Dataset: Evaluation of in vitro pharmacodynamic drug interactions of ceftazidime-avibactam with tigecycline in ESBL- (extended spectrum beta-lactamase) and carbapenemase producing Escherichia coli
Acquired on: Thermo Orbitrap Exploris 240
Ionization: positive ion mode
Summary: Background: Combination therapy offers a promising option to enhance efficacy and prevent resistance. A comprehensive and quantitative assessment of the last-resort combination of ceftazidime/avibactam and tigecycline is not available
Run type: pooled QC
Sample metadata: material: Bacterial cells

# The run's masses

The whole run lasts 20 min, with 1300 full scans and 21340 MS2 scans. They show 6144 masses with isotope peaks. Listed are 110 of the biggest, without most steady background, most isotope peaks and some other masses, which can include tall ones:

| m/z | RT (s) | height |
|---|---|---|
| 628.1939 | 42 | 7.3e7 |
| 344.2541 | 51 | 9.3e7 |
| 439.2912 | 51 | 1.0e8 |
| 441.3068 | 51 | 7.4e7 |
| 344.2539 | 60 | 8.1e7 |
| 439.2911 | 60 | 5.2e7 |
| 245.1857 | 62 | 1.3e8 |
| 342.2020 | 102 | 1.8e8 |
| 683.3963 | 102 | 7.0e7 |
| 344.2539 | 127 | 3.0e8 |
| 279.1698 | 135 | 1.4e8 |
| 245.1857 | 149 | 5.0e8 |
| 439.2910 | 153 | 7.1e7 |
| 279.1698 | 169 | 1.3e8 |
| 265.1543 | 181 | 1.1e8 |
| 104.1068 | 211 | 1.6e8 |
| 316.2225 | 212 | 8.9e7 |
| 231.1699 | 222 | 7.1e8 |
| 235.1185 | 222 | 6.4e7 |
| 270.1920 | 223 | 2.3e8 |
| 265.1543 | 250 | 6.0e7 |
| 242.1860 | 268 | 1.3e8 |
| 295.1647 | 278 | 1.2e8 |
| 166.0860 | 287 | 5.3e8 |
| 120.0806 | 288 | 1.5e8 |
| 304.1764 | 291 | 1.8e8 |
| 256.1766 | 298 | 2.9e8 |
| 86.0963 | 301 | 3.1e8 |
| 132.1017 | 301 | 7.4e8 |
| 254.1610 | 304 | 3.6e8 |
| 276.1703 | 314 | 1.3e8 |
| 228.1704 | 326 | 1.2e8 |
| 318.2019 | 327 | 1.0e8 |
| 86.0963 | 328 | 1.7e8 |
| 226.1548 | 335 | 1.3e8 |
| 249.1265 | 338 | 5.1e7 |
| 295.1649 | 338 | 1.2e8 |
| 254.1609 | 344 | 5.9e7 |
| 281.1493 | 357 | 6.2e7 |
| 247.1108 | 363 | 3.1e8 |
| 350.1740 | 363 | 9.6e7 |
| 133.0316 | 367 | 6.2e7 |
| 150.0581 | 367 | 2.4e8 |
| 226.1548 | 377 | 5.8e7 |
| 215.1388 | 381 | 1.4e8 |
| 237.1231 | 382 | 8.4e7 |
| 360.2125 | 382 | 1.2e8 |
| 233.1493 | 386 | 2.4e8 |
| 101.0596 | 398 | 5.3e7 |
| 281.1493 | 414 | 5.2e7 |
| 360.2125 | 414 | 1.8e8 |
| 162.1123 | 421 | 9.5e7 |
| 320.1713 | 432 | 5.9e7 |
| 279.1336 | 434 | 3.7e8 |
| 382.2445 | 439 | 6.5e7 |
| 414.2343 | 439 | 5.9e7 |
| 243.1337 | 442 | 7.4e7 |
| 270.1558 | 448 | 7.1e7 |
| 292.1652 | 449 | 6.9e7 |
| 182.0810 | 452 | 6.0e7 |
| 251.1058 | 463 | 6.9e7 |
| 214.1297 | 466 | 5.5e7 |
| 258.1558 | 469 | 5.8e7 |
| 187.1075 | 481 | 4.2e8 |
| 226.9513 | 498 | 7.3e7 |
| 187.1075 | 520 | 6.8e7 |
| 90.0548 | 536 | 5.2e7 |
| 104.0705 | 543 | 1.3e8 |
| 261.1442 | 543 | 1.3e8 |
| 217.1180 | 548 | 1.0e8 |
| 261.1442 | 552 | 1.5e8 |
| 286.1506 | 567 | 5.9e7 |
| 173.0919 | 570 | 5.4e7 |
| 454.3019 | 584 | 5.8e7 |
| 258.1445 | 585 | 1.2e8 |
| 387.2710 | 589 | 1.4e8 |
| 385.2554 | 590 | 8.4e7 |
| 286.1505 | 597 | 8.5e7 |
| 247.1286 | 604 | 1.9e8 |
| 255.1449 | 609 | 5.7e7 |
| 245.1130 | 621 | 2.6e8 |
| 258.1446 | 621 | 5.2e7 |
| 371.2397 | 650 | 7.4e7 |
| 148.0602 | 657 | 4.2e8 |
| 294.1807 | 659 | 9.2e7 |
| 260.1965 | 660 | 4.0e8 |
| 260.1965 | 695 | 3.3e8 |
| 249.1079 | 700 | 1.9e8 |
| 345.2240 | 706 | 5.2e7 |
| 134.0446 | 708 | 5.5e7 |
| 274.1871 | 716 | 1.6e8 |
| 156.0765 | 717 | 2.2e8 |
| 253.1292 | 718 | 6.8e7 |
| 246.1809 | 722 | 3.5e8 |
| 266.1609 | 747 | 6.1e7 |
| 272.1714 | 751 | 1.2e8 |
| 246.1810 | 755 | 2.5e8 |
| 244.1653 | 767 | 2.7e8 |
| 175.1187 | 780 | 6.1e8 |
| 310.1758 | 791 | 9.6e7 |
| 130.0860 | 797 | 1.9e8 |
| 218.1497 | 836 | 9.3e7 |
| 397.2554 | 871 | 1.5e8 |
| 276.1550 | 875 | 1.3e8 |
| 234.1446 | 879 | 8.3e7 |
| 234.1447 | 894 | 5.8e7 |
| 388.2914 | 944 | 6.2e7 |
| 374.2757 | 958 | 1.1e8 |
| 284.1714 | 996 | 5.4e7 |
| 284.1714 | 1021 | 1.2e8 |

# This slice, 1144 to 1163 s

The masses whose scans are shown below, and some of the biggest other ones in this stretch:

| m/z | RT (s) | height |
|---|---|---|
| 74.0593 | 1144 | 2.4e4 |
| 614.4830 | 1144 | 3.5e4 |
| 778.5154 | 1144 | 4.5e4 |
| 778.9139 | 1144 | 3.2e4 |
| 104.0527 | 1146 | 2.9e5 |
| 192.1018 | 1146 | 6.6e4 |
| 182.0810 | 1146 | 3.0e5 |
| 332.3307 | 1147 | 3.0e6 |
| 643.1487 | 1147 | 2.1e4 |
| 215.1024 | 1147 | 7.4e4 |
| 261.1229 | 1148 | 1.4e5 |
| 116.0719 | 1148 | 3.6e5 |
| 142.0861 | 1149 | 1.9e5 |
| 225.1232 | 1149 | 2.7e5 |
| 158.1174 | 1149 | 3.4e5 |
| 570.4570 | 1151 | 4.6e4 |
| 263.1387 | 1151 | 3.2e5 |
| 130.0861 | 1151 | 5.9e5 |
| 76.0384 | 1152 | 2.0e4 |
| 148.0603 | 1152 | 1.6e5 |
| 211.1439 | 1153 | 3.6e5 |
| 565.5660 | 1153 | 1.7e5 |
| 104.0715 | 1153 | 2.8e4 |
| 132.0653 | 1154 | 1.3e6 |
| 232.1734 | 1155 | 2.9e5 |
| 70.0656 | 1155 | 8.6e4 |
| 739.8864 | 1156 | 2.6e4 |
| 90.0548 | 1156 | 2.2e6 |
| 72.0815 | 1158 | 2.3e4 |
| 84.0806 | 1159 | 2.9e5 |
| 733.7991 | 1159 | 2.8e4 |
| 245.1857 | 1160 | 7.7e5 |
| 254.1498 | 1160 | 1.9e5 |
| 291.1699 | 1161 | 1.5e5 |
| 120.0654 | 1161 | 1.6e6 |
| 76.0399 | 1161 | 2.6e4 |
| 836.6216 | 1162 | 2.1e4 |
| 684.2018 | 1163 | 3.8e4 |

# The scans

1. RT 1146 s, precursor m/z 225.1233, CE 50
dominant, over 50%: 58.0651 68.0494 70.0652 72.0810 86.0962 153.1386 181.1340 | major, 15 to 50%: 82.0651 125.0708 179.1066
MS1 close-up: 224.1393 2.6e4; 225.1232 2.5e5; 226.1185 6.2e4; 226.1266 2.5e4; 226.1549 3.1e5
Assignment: The ion is C11H17N2O3+.
Fragment ions: 181.1340 C10H17N2O+ (CO2 lost) | 153.1386 C9H17N2+ (C2O3 lost) | 125.0708 C6H9N2O+ | 86.0962 C5H12N+ | 82.0651 C5H8N+ | 72.0810 C4H10N+ | 70.0652 C4H8N+ | 68.0494 C4H6N+ | 58.0651 C3H8N+

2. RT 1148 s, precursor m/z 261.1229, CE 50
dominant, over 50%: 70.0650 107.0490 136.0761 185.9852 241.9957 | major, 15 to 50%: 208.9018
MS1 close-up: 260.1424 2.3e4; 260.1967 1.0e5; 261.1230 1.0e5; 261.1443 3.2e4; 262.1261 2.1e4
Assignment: [M+H]+ of C14H16N2O3: cyclo(tyrosyl-prolyl), O=C1NC(Cc2ccc(O)cc2)C(=O)N2CCCC12, or an isomer much like it.
Ranked candidates for C14H16N2O3 [M+H]+: cyclo(tyrosyl-prolyl), O=C1NC(Cc2ccc(O)cc2)C(=O)N2CCCC12 (50%) | not listed (50%)
Fragment ions: 136.0761 C8H10NO+ | 107.0490 C7H7O+ | 70.0650 C4H8N+

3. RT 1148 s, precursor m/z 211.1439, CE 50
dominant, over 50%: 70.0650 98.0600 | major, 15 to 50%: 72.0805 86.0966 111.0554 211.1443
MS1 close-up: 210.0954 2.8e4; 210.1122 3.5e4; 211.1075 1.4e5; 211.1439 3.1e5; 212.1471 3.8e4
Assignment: The ion is C11H19N2O2+. Class: Carboxylic acids and derivatives.
Fragment ions: 211.1443 C11H19N2O2+ (precursor) | 111.0554 C5H7N2O+ | 98.0600 C5H8NO+ | 86.0966 C5H12N+ | 72.0805 C4H10N+ | 70.0650 C4H8N+

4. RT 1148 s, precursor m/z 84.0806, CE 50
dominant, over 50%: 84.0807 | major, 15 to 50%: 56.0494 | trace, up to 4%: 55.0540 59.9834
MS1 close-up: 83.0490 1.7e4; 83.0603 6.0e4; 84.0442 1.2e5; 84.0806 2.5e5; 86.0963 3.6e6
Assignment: The ion is C5H10N+.
Fragment ions: 84.0807 C5H10N+ (precursor) | 56.0494 C3H6N+ (C2H4 lost) | 55.0540 C4H7+ (CH3N lost)

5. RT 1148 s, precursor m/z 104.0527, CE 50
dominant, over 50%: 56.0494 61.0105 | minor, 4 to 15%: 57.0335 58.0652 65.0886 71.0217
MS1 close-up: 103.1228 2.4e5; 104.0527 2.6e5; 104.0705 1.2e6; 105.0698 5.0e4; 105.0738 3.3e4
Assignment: C4H10NS+; most likely C4H9NS as [M+H]+. No structure assigned.
Ranked candidates for C4H9NS [M+H]+: CSCCC=N (in silico) (17%) | 1-(methylsulfanylmethyl)aziridine, CSCN1CC1 (10%) | N-(methylsulfanylmethyl)ethenamine, C=CNCSC (5%) | not listed (68%)
Fragment ions: 61.0105 C2H5S+ (C2H5N lost) | 58.0652 C3H8N+ (CH2S lost) | 56.0494 C3H6N+ (CH4S lost)

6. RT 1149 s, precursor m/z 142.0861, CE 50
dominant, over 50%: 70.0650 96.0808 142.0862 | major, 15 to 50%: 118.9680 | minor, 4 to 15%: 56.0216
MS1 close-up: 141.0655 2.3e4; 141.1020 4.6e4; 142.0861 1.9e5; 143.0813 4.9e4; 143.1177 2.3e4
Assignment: The ion is C7H12NO2+.
Fragment ions: 142.0862 C7H12NO2+ (precursor) | 96.0808 C6H10N+ (CH2O2 lost) | 70.0650 C4H8N+ (C3H4O2 lost)

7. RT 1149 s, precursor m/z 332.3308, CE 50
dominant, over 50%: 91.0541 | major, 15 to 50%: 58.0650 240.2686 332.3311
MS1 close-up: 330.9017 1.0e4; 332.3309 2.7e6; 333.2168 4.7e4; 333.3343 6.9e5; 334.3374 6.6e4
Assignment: [M]+ of C23H42N: Benzyl-dimethyl-tetradecylammonium, CCCCCCCCCCCCCC[N+](C)(C)Cc1ccccc1, or an isomer much like it.
Fragment ions: 332.3311 C23H42N+ (precursor) | 240.2686 C16H34N+ (C7H8 lost) | 91.0541 C7H7+ | 58.0650 C3H8N+

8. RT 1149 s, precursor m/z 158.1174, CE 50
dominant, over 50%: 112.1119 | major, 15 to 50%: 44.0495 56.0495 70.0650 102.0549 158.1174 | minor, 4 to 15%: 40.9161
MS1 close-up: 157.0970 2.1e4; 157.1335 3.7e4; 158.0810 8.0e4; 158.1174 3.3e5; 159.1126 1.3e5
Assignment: C8H16NO2+; most likely C8H15NO2 as [M+H]+. No structure assigned.
Ranked candidates for C8H15NO2 [M+H]+: 2-(ethenylamino)-4-methylpentanoic acid, C=CNC(CC(C)C)C(=O)O (18%) | 2-methyl-4-(2-methylpropyl)-1,3-oxazolidin-5-one, CC(C)CC1NC(C)OC1=O (9%) | 2-(pentylideneamino)propanoic acid, CCCCC=NC(C)C(=O)O (6%) | C=CNC(C(=O)O)C(C)CC (in silico) (5%) | not listed (62%)
Fragment ions: 158.1174 C8H16NO2+ (precursor) | 112.1119 C7H14N+ (CH2O2 lost) | 102.0549 C4H8NO2+ (C4H8 lost) | 70.0650 C4H8N+ (C4H8O2 lost) | 56.0495 C3H6N+ | 44.0495 C2H6N+

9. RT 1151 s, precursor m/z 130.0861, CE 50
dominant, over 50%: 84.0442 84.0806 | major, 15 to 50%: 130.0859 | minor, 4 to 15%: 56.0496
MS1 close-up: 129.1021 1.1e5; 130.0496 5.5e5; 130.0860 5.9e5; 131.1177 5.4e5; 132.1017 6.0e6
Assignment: [M+H]+ of C6H11NO2; best candidate, uncertain: Pipecolic acid, O=C(O)C1CCCCN1. The spectrum may be mixed.
Ranked candidates for C6H11NO2 [M+H]+: Pipecolic acid, O=C(O)C1CCCCN1 (70%) | not listed (30%)
Fragment ions: 130.0859 C6H12NO2+ (precursor) | 84.0806 C5H10N+ (CH2O2 lost) | 84.0442 C4H6NO+ (C2H6O lost) | 56.0496 C3H6N+ (C3H6O2 lost)

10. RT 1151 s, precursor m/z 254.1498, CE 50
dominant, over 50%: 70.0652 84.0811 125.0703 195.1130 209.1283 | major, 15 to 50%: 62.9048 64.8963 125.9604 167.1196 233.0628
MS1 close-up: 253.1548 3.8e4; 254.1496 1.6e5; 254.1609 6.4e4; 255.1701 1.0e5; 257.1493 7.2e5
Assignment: The ion is C12H20N3O3+. A better scan would help confirm this.
Fragment ions: 209.1283 C11H17N2O2+ (CH3NO lost) | 195.1130 C10H15N2O2+ (C2H5NO lost) | 125.0703 C6H9N2O+ | 84.0811 C5H10N+ | 70.0652 C4H8N+

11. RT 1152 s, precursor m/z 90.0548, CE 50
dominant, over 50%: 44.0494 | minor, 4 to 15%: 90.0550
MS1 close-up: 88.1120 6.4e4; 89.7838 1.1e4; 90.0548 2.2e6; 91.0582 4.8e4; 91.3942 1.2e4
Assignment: [M+H]+ of C3H7NO2; best candidate, uncertain: Alanine, CC(N)C(=O)O. Class: Carboxylic acids and derivatives.
Ranked candidates for C3H7NO2 [M+H]+: Alanine, CC(N)C(=O)O (51%) | Sarcosine, CNCC(=O)O (13%) | not listed (36%)
Fragment ions: 90.0550 C3H8NO2+ (precursor) | 44.0494 C2H6N+ (CH2O2 lost)

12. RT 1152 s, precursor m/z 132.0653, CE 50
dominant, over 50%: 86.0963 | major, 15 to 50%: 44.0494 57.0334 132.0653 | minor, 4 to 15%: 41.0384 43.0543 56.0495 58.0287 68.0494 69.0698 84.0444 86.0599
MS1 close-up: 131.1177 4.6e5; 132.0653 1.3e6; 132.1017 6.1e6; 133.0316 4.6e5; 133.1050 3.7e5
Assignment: The ion is C5H10NO3+. Much of the strong signal is not assigned to this ion. The spectrum may be mixed.

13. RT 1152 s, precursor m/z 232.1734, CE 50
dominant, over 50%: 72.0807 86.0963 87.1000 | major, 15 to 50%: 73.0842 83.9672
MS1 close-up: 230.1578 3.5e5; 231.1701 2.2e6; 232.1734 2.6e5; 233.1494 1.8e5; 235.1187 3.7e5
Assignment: The ion is C11H23N2O3+. The selected precursor is its M+1 isotope peak.

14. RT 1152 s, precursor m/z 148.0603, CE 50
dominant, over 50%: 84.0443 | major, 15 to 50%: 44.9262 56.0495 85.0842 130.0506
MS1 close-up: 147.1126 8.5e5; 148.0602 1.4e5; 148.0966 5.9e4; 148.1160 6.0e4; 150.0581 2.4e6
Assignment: [M+H]+ of C5H9NO4; a weak lead is glutamic acid, NC(CCC(=O)O)C(=O)O or something close to it. The spectrum may be mixed.
Ranked candidates for C5H9NO4 [M+H]+: glutamic acid, NC(CCC(=O)O)C(=O)O (48%) | 4-Hydroxyglutamate semialdehyde, NC(CC(O)C=O)C(=O)O (7%) | 4-amino-4-(dioxiran-3-yl)butanoic acid, NC(CCC(=O)O)C1OO1 (5%) | not listed (40%)
Fragment ions: 130.0506 C5H8NO3+ (H2O lost) | 84.0443 C4H6NO+ (CH2O2 + H2O lost) | 56.0495 C3H6N+ (C2H4O4 lost)

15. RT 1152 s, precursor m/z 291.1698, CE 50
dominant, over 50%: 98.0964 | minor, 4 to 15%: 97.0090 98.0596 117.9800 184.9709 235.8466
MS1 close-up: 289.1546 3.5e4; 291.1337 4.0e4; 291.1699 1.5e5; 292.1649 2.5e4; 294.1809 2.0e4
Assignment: C16H23N2O3+; most likely C16H22N2O3 as [M+H]+. No structure assigned.
Ranked candidates for C16H22N2O3 [M+H]+: ethyl piperidinoacetylaminobenzoate, CCOC(=O)c1ccc(NC(=O)CN2CCCCC2)cc1 (49%) | not listed (51%)
Fragment ions: 98.0964 C6H12N+ | 98.0596 C5H8NO+

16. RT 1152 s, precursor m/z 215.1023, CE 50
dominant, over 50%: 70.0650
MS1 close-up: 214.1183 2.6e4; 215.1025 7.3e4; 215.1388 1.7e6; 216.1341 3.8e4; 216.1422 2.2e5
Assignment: C9H15N2O4+; most likely C9H14N2O4 as [M+H]+. No structure assigned. The spectrum may be mixed.
Fragment ions: 70.0650 C4H8N+

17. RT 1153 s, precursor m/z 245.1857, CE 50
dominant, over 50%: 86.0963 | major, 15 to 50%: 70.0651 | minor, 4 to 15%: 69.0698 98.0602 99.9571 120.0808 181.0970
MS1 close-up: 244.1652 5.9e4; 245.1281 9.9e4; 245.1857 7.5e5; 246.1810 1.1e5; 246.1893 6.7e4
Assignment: [M+H]+ of C12H24N2O3; a weak lead is H-Leu-Ile-OH, CCC(C)C(NC(=O)C(N)CC(C)C)C(=O)O or something close to it.
Fragment ions: 120.0808 C8H10N+ | 98.0602 C5H8NO+ | 86.0963 C5H12N+ | 70.0651 C4H8N+ | 69.0698 C5H9+

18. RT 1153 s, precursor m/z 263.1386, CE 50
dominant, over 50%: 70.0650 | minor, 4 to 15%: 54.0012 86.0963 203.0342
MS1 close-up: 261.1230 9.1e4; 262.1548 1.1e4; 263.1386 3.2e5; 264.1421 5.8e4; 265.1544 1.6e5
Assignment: Best ion formula, uncertain: C14H19N2O3+.
Fragment ions: 86.0963 C5H12N+ | 70.0650 C4H8N+

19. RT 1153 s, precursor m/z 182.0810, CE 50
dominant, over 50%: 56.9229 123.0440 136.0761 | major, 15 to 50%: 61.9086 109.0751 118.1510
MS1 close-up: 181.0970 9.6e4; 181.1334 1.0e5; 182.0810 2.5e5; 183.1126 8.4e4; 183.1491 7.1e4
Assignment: C9H12NO3+; most likely C9H11NO3 as [M+H]+. No structure assigned. Much of the strong signal is not assigned to this ion.

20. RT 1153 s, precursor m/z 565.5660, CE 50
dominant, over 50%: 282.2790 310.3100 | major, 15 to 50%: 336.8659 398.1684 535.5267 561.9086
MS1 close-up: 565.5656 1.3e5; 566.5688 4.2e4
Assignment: Best ion formula, uncertain: C36H73N2O2+.
Ranked candidates for C36H72N2O2 [M+H]+: N-[2-(hexadecanoylamino)ethyl]octadecanamide, CCCCCCCCCCCCCCCCCC(=O)NCCNC(=O)CCCCCCCCCCCCCCC (20%) | not listed (80%)
Fragment ions: 310.3100 C20H40NO+ | 282.2790 C18H36NO+

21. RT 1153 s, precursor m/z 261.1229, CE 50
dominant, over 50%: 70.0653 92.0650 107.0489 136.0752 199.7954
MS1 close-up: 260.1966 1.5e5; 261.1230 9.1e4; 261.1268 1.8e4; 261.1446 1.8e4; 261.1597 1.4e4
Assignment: [M+H]+ of C14H16N2O3; a weak lead is cyclo(tyrosyl-prolyl), O=C1NC(Cc2ccc(O)cc2)C(=O)N2CCCC12 or something close to it.
Fragment ions: 136.0752 C8H10NO+ | 107.0489 C7H7O+ | 70.0653 C4H8N+

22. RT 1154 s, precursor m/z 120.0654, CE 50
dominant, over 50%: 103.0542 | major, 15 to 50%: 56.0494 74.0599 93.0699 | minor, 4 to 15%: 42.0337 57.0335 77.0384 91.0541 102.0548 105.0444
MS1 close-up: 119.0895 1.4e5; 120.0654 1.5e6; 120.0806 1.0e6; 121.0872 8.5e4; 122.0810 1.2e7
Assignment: The ion is C4H10NO3+.

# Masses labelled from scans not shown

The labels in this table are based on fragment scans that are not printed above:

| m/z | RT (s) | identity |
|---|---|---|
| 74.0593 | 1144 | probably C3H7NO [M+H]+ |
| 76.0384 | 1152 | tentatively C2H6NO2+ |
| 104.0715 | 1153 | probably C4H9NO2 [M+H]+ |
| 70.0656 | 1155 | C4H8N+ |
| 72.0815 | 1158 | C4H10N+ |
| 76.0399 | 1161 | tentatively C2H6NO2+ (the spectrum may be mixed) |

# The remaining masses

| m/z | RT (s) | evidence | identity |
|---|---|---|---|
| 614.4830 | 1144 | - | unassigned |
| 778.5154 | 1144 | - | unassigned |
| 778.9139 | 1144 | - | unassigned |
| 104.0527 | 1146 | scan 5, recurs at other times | probably C4H9NS [M+H]+ (perhaps background, or a peak's tail) |
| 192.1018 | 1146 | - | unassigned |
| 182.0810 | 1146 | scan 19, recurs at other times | probably C9H11NO3 [M+H]+ (the spectrum may be mixed) (perhaps background, or a peak's tail) |
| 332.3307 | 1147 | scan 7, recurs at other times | Benzyl-dimethyl-tetradecylammonium or an isomer, C23H42N [M]+, usually a lab contaminant (perhaps background, or a peak's tail) |
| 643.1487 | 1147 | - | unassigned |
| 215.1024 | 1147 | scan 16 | probably C9H14N2O4 [M+H]+ (the spectrum may be mixed) |
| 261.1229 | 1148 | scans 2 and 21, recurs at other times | cyclo(tyrosyl-prolyl) or an isomer, C14H16N2O3 [M+H]+ (perhaps background, or a peak's tail) |
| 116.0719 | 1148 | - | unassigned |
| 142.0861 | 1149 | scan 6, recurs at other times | C7H12NO2+ (perhaps background, or a peak's tail) |
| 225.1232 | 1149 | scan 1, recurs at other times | C11H17N2O3+ (perhaps background, or a peak's tail) |
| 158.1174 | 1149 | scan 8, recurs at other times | probably C8H15NO2 [M+H]+ (perhaps background, or a peak's tail) |
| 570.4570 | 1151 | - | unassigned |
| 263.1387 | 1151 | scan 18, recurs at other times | tentatively C14H19N2O3+ (perhaps background, or a peak's tail) |
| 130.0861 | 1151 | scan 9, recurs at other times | tentatively Pipecolic acid, C6H11NO2 [M+H]+ (the spectrum may be mixed) (perhaps background, or a peak's tail) |
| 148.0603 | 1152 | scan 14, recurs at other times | tentatively glutamic acid or an isomer, C5H9NO4 [M+H]+ (the spectrum may be mixed) (perhaps background, or a peak's tail) |
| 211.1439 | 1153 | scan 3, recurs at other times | C11H19N2O2+ (perhaps background, or a peak's tail) |
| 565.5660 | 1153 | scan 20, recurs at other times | tentatively C36H73N2O2+ (perhaps background, or a peak's tail) |
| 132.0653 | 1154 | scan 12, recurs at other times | probably C5H10NO3+ (the spectrum may be mixed) (perhaps background, or a peak's tail) |
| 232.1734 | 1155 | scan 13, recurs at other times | perhaps an isotope peak of C11H23N2O3+ (perhaps background, or a peak's tail) |
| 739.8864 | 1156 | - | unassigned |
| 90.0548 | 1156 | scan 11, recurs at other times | tentatively Alanine, C3H7NO2 [M+H]+ (perhaps background, or a peak's tail) |
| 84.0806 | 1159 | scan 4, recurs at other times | C5H10N+ (perhaps background, or a peak's tail) |
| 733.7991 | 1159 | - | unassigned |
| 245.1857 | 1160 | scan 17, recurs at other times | tentatively H-Leu-Ile-OH or an isomer, C12H24N2O3 [M+H]+ (perhaps background, or a peak's tail) |
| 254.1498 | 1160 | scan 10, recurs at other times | probably C12H20N3O3+ (perhaps background, or a peak's tail) |
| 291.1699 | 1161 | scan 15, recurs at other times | probably C16H22N2O3 [M+H]+ (perhaps background, or a peak's tail) |
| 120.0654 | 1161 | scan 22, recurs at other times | probably C4H10NO3+ (perhaps background, or a peak's tail) |
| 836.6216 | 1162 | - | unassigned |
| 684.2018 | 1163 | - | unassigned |